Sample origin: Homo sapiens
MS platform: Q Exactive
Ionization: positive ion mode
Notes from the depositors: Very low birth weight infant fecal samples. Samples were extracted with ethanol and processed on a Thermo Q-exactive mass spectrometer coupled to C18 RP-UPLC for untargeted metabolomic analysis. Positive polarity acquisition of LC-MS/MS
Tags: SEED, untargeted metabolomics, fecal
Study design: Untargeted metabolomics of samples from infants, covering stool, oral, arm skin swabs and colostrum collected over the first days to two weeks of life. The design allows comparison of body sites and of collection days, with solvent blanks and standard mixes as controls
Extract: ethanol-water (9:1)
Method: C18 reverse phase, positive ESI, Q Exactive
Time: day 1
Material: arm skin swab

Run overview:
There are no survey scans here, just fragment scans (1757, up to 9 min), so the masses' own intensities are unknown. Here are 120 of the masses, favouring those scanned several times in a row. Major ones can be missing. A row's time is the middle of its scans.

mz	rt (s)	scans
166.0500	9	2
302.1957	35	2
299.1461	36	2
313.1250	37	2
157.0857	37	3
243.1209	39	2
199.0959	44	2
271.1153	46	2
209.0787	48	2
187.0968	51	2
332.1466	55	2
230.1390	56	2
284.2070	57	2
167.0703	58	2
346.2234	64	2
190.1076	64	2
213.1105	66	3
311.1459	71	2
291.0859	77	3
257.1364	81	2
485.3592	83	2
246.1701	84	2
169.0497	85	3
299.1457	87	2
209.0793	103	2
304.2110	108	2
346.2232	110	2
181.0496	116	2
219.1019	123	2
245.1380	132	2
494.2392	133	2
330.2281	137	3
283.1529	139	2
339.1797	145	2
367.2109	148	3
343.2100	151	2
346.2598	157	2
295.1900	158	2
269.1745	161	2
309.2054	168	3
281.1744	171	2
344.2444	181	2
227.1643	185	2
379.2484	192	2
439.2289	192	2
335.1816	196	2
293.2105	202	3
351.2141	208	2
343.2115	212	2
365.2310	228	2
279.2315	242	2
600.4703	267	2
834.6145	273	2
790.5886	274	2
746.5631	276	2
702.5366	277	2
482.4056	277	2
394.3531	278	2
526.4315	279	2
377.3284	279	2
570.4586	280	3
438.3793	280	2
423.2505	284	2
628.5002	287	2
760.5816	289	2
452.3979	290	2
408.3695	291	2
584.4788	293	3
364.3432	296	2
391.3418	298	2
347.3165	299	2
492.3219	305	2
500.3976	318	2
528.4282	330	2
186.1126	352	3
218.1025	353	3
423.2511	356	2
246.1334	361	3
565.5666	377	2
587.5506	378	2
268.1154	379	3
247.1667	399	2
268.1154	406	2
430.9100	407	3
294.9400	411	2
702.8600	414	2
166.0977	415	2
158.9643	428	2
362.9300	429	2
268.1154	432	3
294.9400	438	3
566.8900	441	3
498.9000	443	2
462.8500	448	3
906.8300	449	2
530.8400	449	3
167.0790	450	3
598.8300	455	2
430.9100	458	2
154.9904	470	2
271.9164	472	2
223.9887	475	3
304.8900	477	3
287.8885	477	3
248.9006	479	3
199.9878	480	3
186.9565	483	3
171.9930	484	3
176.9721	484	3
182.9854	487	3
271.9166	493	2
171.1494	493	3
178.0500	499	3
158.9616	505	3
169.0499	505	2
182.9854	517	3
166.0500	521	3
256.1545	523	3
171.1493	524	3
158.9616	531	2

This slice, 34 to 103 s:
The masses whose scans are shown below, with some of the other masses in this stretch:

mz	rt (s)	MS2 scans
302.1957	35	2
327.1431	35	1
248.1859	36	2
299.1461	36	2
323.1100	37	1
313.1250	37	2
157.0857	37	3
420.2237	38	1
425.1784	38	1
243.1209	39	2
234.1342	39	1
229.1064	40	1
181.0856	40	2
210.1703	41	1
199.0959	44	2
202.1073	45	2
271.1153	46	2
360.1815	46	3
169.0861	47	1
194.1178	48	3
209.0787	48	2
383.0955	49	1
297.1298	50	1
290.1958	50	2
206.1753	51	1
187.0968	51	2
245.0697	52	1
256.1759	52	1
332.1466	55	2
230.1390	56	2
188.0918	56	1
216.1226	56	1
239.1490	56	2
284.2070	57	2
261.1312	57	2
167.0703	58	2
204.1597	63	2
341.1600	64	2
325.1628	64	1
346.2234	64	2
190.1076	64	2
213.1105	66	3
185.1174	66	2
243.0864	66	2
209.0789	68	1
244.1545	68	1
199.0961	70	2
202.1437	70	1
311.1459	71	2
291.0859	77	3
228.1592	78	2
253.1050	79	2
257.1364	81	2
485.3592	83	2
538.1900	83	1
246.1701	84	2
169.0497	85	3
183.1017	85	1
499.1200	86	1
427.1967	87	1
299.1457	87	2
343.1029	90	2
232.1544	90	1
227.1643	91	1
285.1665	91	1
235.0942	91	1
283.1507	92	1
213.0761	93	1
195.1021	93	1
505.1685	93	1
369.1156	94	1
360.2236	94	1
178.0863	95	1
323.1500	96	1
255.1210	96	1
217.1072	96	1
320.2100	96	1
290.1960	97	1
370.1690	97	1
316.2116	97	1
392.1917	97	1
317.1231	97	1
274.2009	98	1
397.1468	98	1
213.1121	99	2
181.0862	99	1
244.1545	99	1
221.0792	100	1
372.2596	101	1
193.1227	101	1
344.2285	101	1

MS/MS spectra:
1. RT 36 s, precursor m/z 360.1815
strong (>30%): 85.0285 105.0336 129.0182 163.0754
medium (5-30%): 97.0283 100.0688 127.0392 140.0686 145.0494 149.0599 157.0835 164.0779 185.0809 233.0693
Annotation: Likely formula C20H22O5 ([M+NH4]+, ion C20H26NO5+). (p = 0.87). Class: Benzene and substituted derivatives.
Assigned peaks: 185.0809 C9H13O4+ loss of C11H13NO | 163.0754 C10H11O2+ loss of C10H15NO3 | 149.0599 C9H9O2+ | 145.0494 C6H9O4+ | 129.0182 C5H5O4+ | 127.0392 C6H7O3+ | 105.0336 C7H5O+ | 97.0283 C5H5O2+ | 85.0285 C4H5O2+

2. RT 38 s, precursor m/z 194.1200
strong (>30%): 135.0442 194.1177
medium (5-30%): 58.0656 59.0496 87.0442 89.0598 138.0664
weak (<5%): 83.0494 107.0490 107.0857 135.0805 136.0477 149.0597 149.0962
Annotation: Likely formula C11H15NO2 ([M+H]+, ion C11H16NO2+). (p = 0.86).
Assigned peaks: 194.1177 C11H16NO2+ (precursor) | 149.0962 C10H13O+ loss of CH3NO | 149.0597 C9H9O2+ loss of C2H7N | 135.0805 C9H11O+ loss of C2H5NO | 135.0442 C8H7O2+ loss of C3H9N | 107.0857 C8H11+ loss of C3H5NO2 | 107.0490 C7H7O+ loss of C4H9NO | 87.0442 C4H7O2+ loss of C7H9N | 83.0494 C5H7O+ loss of C6H9NO | 59.0496 C3H7O+ loss of C8H9NO | 58.0656 C3H8N+ loss of C8H8O2

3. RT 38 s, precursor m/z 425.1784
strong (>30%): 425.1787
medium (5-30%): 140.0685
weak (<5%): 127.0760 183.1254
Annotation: The ion is C19H30NaO9+. Another ion of the same compound would help confirm this.

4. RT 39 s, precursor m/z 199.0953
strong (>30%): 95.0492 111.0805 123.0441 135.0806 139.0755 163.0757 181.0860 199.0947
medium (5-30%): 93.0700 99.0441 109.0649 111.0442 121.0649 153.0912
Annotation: Precursor loses H2O to 181.0860, CH2O2 to 153.0912, CH2O2 + H2O to 135.0806. Low-mass fragments fit 93.0700 C7H9+. No formula scored well. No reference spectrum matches.

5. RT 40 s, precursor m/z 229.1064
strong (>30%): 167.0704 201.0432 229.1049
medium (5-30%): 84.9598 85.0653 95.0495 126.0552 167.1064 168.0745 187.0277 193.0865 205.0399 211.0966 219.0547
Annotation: Precursor loses H2O to 211.0966, 2 H2O to 193.0865. Low-mass fragments fit 85.0653 C5H9O+. No formula scored well. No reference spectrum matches.

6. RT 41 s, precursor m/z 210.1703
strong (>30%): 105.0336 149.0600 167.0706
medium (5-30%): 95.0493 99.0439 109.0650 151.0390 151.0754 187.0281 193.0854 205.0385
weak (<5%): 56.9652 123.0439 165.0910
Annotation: Tentative composition C9H24NO4+. This spectrum alone may not be enough to confirm it. Some main peaks are unassigned, so the spectrum may be mixed.

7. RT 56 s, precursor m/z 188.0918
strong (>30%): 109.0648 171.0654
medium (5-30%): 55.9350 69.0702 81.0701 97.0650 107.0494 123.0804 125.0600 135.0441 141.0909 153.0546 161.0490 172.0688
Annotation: Likely formula C8H10O4 ([M+NH4]+, ion C8H14NO4+). (p = 0.96).
Assigned peaks: 171.0654 C8H11O4+ loss of NH3 | 153.0546 C8H9O3+ loss of H2O + NH3 | 135.0441 C8H7O2+ loss of 2 H2O + NH3 | 125.0600 C7H9O2+ loss of CH5NO2 | 109.0648 C7H9O+ loss of CH5NO3 | 107.0494 C7H7O+ | 97.0650 C6H9O+ loss of C2H5NO3 | 81.0701 C6H9+ loss of C2H5NO4 | 69.0702 C5H9+ loss of C3H5NO4

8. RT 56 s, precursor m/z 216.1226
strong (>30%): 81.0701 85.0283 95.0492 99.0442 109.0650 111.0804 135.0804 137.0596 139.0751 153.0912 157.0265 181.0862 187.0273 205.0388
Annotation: Likely formula C10H14O4 ([M+NH4]+, ion C10H18NO4+). (p = 0.99).
Assigned peaks: 181.0862 C10H13O3+ loss of H2O + NH3 | 153.0912 C9H13O2+ loss of CH5NO2 | 139.0751 C8H11O2+ loss of C2H7NO2 | 137.0596 C8H9O2+ | 135.0804 C9H11O+ | 111.0804 C7H11O+ loss of C3H7NO3 | 109.0650 C7H9O+ loss of C3H9NO3 | 99.0442 C5H7O2+ loss of C5H11NO2 | 95.0492 C6H7O+ loss of C4H11NO3 | 85.0283 C4H5O2+ loss of C6H13NO2 | 81.0701 C6H9+ loss of C4H9NO4

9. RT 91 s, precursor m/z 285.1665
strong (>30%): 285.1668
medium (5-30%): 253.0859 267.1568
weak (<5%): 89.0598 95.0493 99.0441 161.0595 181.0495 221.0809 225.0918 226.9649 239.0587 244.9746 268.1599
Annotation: Precursor loses H2O to 267.1568. Low-mass fragments fit 89.0598 C4H9O2+. No formula scored well. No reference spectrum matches.

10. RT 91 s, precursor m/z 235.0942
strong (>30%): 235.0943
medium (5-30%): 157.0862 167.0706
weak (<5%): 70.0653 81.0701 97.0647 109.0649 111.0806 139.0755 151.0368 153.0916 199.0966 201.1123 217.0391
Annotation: Low-mass fragments fit 81.0701 C6H9+, 70.0653 C4H8N+. No formula scored well. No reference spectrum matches.

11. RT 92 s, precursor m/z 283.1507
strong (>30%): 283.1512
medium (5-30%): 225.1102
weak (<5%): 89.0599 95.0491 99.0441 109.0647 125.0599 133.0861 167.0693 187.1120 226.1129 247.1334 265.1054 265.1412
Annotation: Likely formula C13H24O5 ([M+Na]+, ion C13H24NaO5+). (p = 0.89).
Assigned peaks: 283.1512 C13H24NaO5+ (precursor) | 265.1412 C13H22NaO4+ loss of H2O | 225.1102 C10H18NaO4+ loss of C3H6O | 187.1120 C13H15O+ | 167.0693 C7H12NaO3+ loss of C6H12O2 | 133.0861 C6H13O3+ loss of C7H11NaO2 | 125.0599 C7H9O2+ | 109.0647 C7H9O+ | 99.0441 C5H7O2+ loss of C8H17NaO3 | 95.0491 C6H7O+ | 89.0599 C4H9O2+ loss of C9H15NaO3

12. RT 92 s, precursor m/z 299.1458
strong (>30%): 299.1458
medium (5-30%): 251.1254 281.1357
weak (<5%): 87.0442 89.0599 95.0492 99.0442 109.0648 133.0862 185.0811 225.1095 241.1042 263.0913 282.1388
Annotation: Likely formula C13H24O6 ([M+Na]+, ion C13H24NaO6+). (p = 0.90).
Assigned peaks: 299.1458 C13H24NaO6+ (precursor) | 281.1357 C13H22NaO5+ loss of H2O | 251.1254 C12H20NaO4+ loss of CH4O2 | 241.1042 C10H18NaO5+ loss of C3H6O | 225.1095 C10H18NaO4+ loss of C3H6O2 | 185.0811 C9H13O4+ | 133.0862 C6H13O3+ loss of C7H11NaO3 | 109.0648 C7H9O+ | 99.0442 C5H7O2+ | 95.0492 C6H7O+ | 89.0599 C4H9O2+ | 87.0442 C4H7O2+

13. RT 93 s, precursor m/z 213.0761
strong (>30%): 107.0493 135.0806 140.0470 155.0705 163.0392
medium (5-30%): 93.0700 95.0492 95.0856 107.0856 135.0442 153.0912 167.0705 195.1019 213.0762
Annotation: Tentatively Danielone, COc1cc(C(=O)CO)cc(OC)c1O (C10H12O5, [M+H]+). (p = 0.65).
Chance of each structure for C10H12O5 [M+H]+: Danielone, COc1cc(C(=O)CO)cc(OC)c1O, p=0.65 | something else, p=0.35
Assigned peaks: 213.0762 C10H13O5+ (precursor) | 167.0705 C9H11O3+ loss of CH2O2 | 163.0392 C9H7O3+ | 155.0705 C8H11O3+ loss of C2H2O2 | 140.0470 C7H8O3+• | 135.0806 C9H11O+ loss of CH2O4 | 135.0442 C8H7O2+ loss of C2H6O3 | 107.0856 C8H11+ loss of C2H2O5 | 107.0493 C7H7O+ loss of C3H6O4 | 95.0856 C7H11+ loss of C3H2O5 | 95.0492 C6H7O+ loss of C4H6O4 | 93.0700 C7H9+ loss of C3H4O5

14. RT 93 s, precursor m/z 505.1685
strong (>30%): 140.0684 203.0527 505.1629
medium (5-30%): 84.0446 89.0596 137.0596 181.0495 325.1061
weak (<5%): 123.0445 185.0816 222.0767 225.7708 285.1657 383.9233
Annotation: Likely Hovetrichoside A, COc1cc(C(CO)C(OC2OC(CO)C(O)C(O)C2O)c2ccc(O)c(OC)c2)ccc1O or a close isomer (C23H30O11, [M+Na]+). (p = 0.75).
Chance of each structure for C23H30O11 [M+Na]+: Hovetrichoside A, COc1cc(C(CO)C(OC2OC(CO)C(O)C(O)C2O)c2ccc(O)c(OC)c2)ccc1O, p=0.29 | something else, p=0.71
Assigned peaks: 505.1629 C23H30NaO11+ (precursor) | 325.1061 C17H18NaO5+ loss of C6H12O6 | 203.0527 C6H12NaO6+ | 185.0816 C9H13O4+ | 181.0495 C9H9O4+ | 137.0596 C8H9O2+ | 89.0596 C4H9O2+

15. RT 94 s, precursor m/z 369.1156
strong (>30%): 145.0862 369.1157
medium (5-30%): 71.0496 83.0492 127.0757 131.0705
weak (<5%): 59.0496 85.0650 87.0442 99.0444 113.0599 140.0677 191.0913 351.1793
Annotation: Likely formula C15H22O9 ([M+Na]+, ion C15H22NaO9+). A better scan would help confirm this. (p = 0.71).
Assigned peaks: 369.1157 C15H22NaO9+ (precursor) | 191.0913 C8H15O5+ loss of C7H7NaO4 | 145.0862 C7H13O3+ | 131.0705 C6H11O3+ | 127.0757 C7H11O2+ | 83.0492 C5H7O+ | 71.0496 C4H7O+

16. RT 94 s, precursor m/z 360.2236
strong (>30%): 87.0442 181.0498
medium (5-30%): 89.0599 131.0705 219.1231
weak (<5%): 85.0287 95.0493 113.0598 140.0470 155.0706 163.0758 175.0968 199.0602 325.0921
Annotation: Tentative composition C14H34NO9+. (p = 0.58).
Assigned peaks: 181.0498 C9H9O4+ | 131.0705 C6H11O3+ | 89.0599 C4H9O2+ | 87.0442 C4H7O2+

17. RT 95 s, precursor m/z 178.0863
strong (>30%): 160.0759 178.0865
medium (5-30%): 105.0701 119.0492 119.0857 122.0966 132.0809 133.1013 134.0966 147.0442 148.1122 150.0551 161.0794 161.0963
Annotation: Likely formula C10H11NO2 ([M+H]+, ion C10H12NO2+). (p = 0.86).
Assigned peaks: 178.0865 C10H12NO2+ (precursor) | 160.0759 C10H10NO+ loss of H2O | 150.0551 C8H8NO2+ loss of C2H4 | 147.0442 C9H7O2+ loss of CH5N | 134.0966 C9H12N+ loss of CO2 | 132.0809 C9H10N+ loss of CH2O2 | 122.0966 C8H12N+ loss of C2O2 | 119.0857 C9H11+ loss of CHNO2 | 119.0492 C8H7O+ loss of C2H5NO | 105.0701 C8H9+ loss of C2H3NO2

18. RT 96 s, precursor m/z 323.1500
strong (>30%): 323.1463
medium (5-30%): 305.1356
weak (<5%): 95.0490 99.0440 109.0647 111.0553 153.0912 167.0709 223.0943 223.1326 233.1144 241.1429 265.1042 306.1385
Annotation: Low-mass fragments fit 111.0553 C5H7N2O+. No formula scored well. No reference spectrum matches.

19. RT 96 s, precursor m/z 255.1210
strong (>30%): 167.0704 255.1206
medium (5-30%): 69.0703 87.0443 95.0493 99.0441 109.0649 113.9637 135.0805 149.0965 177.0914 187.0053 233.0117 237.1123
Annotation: Likely formula C11H20O5 ([M+Na]+, ion C11H20NaO5+). A better scan would help confirm this. (p = 0.75).
Assigned peaks: 255.1206 C11H20NaO5+ (precursor) | 177.0914 C11H13O2+ | 167.0704 C9H11O3+ | 149.0965 C10H13O+ | 135.0805 C9H11O+ | 109.0649 C7H9O+ | 99.0441 C5H7O2+ loss of C6H13NaO3 | 95.0493 C6H7O+ | 87.0443 C4H7O2+ loss of C7H13NaO3 | 69.0703 C5H9+ loss of C6H11NaO5

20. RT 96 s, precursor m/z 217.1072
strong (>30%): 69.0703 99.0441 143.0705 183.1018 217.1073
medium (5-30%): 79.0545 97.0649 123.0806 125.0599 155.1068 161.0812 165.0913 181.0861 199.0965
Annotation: Likely formula C10H16O5 ([M+H]+, ion C10H17O5+). (p = 0.82).
Assigned peaks: 217.1073 C10H17O5+ (precursor) | 199.0965 C10H15O4+ loss of H2O | 181.0861 C10H13O3+ loss of 2 H2O | 161.0812 C7H13O4+ loss of C3H4O | 155.1068 C9H15O2+ loss of CH2O3 | 143.0705 C7H11O3+ loss of C3H6O2 | 125.0599 C7H9O2+ loss of C3H8O3 | 99.0441 C5H7O2+ loss of C5H10O3 | 97.0649 C6H9O+ loss of C4H8O4 | 79.0545 C6H7+ loss of C4H10O5 | 69.0703 C5H9+ loss of C5H8O5

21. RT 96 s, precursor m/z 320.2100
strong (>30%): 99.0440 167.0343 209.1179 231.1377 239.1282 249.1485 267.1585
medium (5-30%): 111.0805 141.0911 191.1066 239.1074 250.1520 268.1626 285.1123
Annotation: No formula scored well. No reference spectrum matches.

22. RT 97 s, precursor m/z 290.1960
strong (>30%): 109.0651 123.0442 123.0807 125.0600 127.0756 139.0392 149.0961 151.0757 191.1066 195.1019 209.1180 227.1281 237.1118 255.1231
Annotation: Tentative composition C14H28NO5+. A better scan would help confirm this. (p = 0.68).
Assigned peaks: 227.1281 C12H19O4+ | 209.1180 C12H17O3+ | 195.1019 C11H15O3+ | 191.1066 C12H15O2+ | 151.0757 C9H11O2+ | 149.0961 C10H13O+ | 139.0392 C7H7O3+ | 127.0756 C7H11O2+ loss of C7H17NO3 | 125.0600 C7H9O2+ | 123.0442 C7H7O2+ | 109.0651 C7H9O+

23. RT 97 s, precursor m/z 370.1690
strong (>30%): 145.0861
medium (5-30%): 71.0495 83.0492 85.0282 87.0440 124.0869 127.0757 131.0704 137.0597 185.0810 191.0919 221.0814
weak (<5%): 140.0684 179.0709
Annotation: Tentative composition C14H28NO10+. A better scan would help confirm this. (p = 0.61).
Assigned peaks: 221.0814 C12H13O4+ | 191.0919 C8H15O5+ loss of C6H13NO5 | 185.0810 C9H13O4+ | 179.0709 C10H11O3+ | 145.0861 C7H13O3+ | 137.0597 C8H9O2+ | 131.0704 C6H11O3+ | 127.0757 C7H11O2+ | 87.0440 C4H7O2+ | 85.0282 C4H5O2+ | 83.0492 C5H7O+ | 71.0495 C4H7O+

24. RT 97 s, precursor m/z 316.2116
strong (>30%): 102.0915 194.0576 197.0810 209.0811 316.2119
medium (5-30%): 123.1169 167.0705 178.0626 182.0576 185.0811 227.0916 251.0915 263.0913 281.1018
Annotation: Likely formula C16H29NO5 ([M+H]+, ion C16H30NO5+). A better scan would help confirm this. (p = 0.91).
Chance of each structure for C16H29NO5 [M+H]+: COC(=O)CCC(=O)OCCN1C(C)(C)CC(O)CC1(C)C, p=0.40 | C=C(CC(=O)OC)OOCCN1C(C)(C)CC(O)CC1(C)C, p=0.04 | something else, p=0.56
Assigned peaks: 316.2119 C16H30NO5+ (precursor) | 185.0811 C9H13O4+ loss of C7H17NO | 167.0705 C9H11O3+ | 123.1169 C9H15+ loss of C7H15NO5 | 102.0915 C5H12NO+

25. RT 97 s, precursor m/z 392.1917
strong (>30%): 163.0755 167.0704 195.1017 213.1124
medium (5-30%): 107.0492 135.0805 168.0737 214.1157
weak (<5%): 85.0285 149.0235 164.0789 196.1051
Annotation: [M+NH4]+ of C17H26O9; a weak lead is Dihydrosyringin, COc1cc(CCCO)cc(OC)c1OC1OC(CO)C(O)C(O)C1O or something close to it. (p = 0.62).
Assigned peaks: 213.1124 C11H17O4+ loss of C6H13NO5 | 195.1017 C11H15O3+ loss of C6H15NO6 | 167.0704 C9H11O3+ | 163.0755 C10H11O2+ | 135.0805 C9H11O+ | 107.0492 C7H7O+ | 85.0285 C4H5O2+

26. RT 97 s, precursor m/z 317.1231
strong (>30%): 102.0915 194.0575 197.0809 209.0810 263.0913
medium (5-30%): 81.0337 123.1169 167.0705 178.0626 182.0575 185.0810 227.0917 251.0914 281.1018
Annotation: Likely formula C14H20O8 ([M+H]+, ion C14H21O8+). (p = 0.95).
Assigned peaks: 281.1018 C14H17O6+ loss of 2 H2O | 263.0913 C14H15O5+ loss of 3 H2O | 251.0914 C13H15O5+ | 227.0917 C11H15O5+ loss of C3H6O3 | 209.0810 C11H13O4+ loss of C3H8O4 | 197.0809 C10H13O4+ loss of C4H8O4 | 194.0575 C10H10O4+• | 185.0810 C9H13O4+ loss of C5H8O4 | 182.0575 C9H10O4+• | 178.0626 C10H10O3+• | 167.0705 C9H11O3+ loss of C5H10O5 | 123.1169 C9H15+ loss of C5H6O8 | 81.0337 C5H5O+

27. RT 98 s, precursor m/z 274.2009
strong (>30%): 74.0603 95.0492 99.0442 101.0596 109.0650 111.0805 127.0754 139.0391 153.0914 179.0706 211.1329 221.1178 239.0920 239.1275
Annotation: Tentative composition C14H28NO4+. A better scan would help confirm this. (p = 0.86).
Assigned peaks: 211.1329 C12H19O3+ | 139.0391 C7H7O3+ | 127.0754 C7H11O2+ loss of C7H17NO2 | 111.0805 C7H11O+ loss of C7H17NO3 | 109.0650 C7H9O+ | 101.0596 C5H9O2+ loss of C9H19NO2 | 99.0442 C5H7O2+ loss of C9H21NO2 | 95.0492 C6H7O+

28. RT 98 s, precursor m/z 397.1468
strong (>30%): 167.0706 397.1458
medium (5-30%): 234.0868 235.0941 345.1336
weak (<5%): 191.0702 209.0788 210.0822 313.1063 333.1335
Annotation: Comes out with scan 25, and the two masses fit one molecule, C17H26O9, as [M+NH4]+ there and [M+Na]+ here. [M+Na]+ of C17H26O9; a weak lead is Dihydrosyringin, COc1cc(CCCO)cc(OC)c1OC1OC(CO)C(O)C(O)C1O or something close to it. (p = 0.51).
Chance of each structure for C17H26O9 [M+Na]+: Dihydrosyringin, COc1cc(CCCO)cc(OC)c1OC1OC(CO)C(O)C(O)C1O, p=0.41 | something else, p=0.59
Assigned peaks: 397.1458 C17H26NaO9+ (precursor) | 235.0941 C11H16NaO4+ loss of C6H10O5 | 167.0706 C9H11O3+

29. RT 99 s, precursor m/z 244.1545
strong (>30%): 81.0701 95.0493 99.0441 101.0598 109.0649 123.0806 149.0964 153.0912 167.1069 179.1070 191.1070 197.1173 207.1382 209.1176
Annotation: Likely formula C12H18O4 ([M+NH4]+, ion C12H22NO4+). (p = 0.86).
Assigned peaks: 209.1176 C12H17O3+ loss of H2O + NH3 | 197.1173 C11H17O3+ loss of CH5NO | 191.1070 C12H15O2+ loss of 2 H2O + NH3 | 179.1070 C11H15O2+ | 167.1069 C10H15O2+ loss of C2H7NO2 | 153.0912 C9H13O2+ loss of C3H9NO2 | 149.0964 C10H13O+ | 109.0649 C7H9O+ loss of C5H13NO3 | 101.0598 C5H9O2+ loss of C7H13NO2 | 99.0441 C5H7O2+ loss of C7H15NO2 | 95.0493 C6H7O+ loss of C6H15NO3 | 81.0701 C6H9+ loss of C6H13NO4

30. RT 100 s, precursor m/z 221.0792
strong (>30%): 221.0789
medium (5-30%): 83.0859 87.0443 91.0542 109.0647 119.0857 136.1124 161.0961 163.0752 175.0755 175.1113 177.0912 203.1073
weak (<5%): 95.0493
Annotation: Likely formula C10H14O4 ([M+Na]+, ion C10H14NaO4+). A better scan would help confirm this. (p = 0.73).
Assigned peaks: 221.0789 C10H14NaO4+ (precursor) | 163.0752 C10H11O2+ | 119.0857 C9H11+ loss of CH3NaO4 | 109.0647 C7H9O+ loss of C3H5NaO3 | 95.0493 C6H7O+ loss of C4H7NaO3 | 91.0542 C7H7+ loss of C3H7NaO4 | 87.0443 C4H7O2+ loss of C6H7NaO2 | 83.0859 C6H11+ loss of C4H3NaO4

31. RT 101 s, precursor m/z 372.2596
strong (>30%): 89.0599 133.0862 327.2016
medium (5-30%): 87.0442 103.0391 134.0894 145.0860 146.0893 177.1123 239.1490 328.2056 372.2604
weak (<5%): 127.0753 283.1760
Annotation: Likely formula C16H34O8 ([M+NH4]+, ion C16H38NO8+). (p = 0.86). Class: Organooxygen compounds.
Assigned peaks: 372.2604 C16H38NO8+ (precursor) | 327.2016 C14H31O8+ loss of C2H7N | 239.1490 C10H23O6+ loss of C6H15NO2 | 177.1123 C8H17O4+ | 145.0860 C7H13O3+ | 133.0862 C6H13O3+ | 103.0391 C4H7O3+ | 89.0599 C4H9O2+ | 87.0442 C4H7O2+

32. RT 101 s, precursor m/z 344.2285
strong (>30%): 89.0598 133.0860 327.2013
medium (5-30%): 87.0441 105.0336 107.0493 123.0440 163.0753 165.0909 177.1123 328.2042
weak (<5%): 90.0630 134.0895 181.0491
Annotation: Tentatively heptaethylene glycol, OCCOCCOCCOCCOCCOCCOCCO (C14H30O8, [M+NH4]+). (p = 0.65).
Chance of each structure for C14H30O8 [M+NH4]+: heptaethylene glycol, OCCOCCOCCOCCOCCOCCOCCO, p=0.65 | something else, p=0.35
Assigned peaks: 327.2013 C14H31O8+ loss of NH3 | 177.1123 C8H17O4+ | 165.0909 C10H13O2+ | 163.0753 C10H11O2+ | 133.0860 C6H13O3+ | 123.0440 C7H7O2+ | 107.0493 C7H7O+ | 105.0336 C7H5O+ | 89.0598 C4H9O2+ | 87.0441 C4H7O2+

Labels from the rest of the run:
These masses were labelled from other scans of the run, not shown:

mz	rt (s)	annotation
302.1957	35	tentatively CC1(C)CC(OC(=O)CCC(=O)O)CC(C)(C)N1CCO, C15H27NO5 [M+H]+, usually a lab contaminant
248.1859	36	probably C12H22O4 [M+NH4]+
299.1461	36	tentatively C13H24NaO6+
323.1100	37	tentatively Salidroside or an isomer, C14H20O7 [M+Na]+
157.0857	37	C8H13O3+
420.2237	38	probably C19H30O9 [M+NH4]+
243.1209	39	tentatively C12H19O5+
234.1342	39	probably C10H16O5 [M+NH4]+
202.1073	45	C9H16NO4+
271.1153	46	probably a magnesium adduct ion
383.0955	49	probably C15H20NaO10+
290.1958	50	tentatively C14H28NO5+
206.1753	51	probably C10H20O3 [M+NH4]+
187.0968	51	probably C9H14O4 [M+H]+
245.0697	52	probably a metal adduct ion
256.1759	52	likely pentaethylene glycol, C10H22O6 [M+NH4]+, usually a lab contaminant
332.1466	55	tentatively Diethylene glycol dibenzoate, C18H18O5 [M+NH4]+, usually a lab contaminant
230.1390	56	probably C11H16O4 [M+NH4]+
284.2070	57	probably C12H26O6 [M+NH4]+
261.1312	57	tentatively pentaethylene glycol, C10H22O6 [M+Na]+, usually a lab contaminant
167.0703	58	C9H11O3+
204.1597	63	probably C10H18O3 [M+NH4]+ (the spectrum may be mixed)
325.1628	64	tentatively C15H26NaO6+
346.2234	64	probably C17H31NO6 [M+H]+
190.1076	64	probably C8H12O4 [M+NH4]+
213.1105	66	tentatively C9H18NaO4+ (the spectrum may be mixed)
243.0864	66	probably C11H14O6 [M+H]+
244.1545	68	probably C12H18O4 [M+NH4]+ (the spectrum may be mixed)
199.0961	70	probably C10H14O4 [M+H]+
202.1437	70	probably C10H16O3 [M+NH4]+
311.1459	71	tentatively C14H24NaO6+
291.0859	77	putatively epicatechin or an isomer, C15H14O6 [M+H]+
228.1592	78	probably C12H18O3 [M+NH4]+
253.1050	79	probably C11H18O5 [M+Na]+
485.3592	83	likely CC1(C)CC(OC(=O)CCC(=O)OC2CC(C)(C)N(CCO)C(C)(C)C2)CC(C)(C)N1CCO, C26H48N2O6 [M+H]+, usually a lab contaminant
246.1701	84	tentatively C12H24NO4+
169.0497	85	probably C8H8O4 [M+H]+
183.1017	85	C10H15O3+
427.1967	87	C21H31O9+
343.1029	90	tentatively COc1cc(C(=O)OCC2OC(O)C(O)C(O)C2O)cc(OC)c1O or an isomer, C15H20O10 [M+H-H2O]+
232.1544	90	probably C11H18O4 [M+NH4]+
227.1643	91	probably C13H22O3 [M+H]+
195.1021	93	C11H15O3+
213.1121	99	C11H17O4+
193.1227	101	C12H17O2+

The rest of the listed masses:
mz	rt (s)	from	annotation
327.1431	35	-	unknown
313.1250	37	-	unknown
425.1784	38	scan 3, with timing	probably [M+Na]+ of the molecule that gives 420.2237 (C19H30O9)
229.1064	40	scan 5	unknown
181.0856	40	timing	probably [M+H-2H2O]+ of the molecule that gives 234.1342 (C10H16O5)
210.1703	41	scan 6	tentatively C9H24NO4+ (the spectrum may be mixed)
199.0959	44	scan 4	unknown
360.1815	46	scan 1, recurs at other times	probably C20H22O5 [M+NH4]+ (perhaps background, or a peak's tail)
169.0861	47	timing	probably [M+H-H2O]+ of the molecule that gives 187.0968 (C9H14O4)
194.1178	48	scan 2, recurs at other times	probably C11H15NO2 [M+H]+ (perhaps background, or a peak's tail)
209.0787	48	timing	probably [M+Na]+ of the molecule that gives 187.0968 (C9H14O4)
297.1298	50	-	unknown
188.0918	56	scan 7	probably C8H10O4 [M+NH4]+
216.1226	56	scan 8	probably C10H14O4 [M+NH4]+
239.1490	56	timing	probably [M+H]+ of the molecule that gives 256.1759 (likely pentaethylene glycol), usually a lab contaminant
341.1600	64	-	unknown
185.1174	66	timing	probably [M+H]+ of the molecule that gives 202.1437 (C10H16O3)
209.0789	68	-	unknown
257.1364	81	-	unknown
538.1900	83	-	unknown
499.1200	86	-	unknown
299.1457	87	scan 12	probably C13H24O6 [M+Na]+
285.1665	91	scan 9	unknown
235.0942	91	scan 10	unknown
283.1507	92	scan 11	probably C13H24O5 [M+Na]+
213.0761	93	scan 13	tentatively Danielone, C10H12O5 [M+H]+
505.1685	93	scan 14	likely Hovetrichoside A or an isomer, C23H30O11 [M+Na]+
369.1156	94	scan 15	probably C15H22O9 [M+Na]+
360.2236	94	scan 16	tentatively C14H34NO9+
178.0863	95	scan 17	probably C10H11NO2 [M+H]+
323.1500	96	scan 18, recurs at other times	unknown (perhaps background, or a peak's tail)
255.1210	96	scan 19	probably C11H20O5 [M+Na]+
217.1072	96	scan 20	probably C10H16O5 [M+H]+
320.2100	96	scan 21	unknown
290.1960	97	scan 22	tentatively C14H28NO5+
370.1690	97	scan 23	tentatively C14H28NO10+
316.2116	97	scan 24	probably C16H29NO5 [M+H]+
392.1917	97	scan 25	tentatively Dihydrosyringin or an isomer, C17H26O9 [M+NH4]+
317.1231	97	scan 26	probably C14H20O8 [M+H]+
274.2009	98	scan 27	tentatively C14H28NO4+
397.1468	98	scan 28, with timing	probably [M+Na]+ of the molecule that gives 392.1917 (tentatively Dihydrosyringin or an isomer)
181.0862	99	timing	probably [M+H-2H2O]+ of the molecule that gives 217.1072 (C10H16O5)
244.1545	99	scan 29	probably C12H18O4 [M+NH4]+
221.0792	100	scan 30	probably C10H14O4 [M+Na]+
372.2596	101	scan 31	probably C16H34O8 [M+NH4]+
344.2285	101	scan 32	tentatively heptaethylene glycol, C14H30O8 [M+NH4]+, usually a lab contaminant

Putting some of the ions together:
- At 38 s, 2 masses probably come from one molecule, C19H30O9: 420.2237 [M+NH4]+ and 425.1784 [M+Na]+.
- At 39 s, 2 masses probably come from one molecule, C10H16O5: 234.1342 [M+NH4]+ and 181.0856 [M+H-2H2O]+.
- At 51 s, 3 masses probably come from one molecule, C9H14O4: 187.0968 [M+H]+, 209.0787 [M+Na]+ and 169.0861 [M+H-H2O]+.
- At 52 s, 2 masses probably come from one molecule, likely pentaethylene glycol (C10H22O6), usually a lab contaminant: 256.1759 [M+NH4]+ and 239.1490 [M+H]+.
- At 70 s, 2 masses probably come from one molecule, C10H16O3: 202.1437 [M+NH4]+ and 185.1174 [M+H]+.
- At 96 s, 2 masses probably come from one molecule, C10H16O5: 217.1072 [M+H]+ and 181.0862 [M+H-2H2O]+.
- At 97 s, 2 masses probably come from one molecule, tentatively Dihydrosyringin or an isomer (C17H26O9): 392.1917 [M+NH4]+ and 397.1468 [M+Na]+.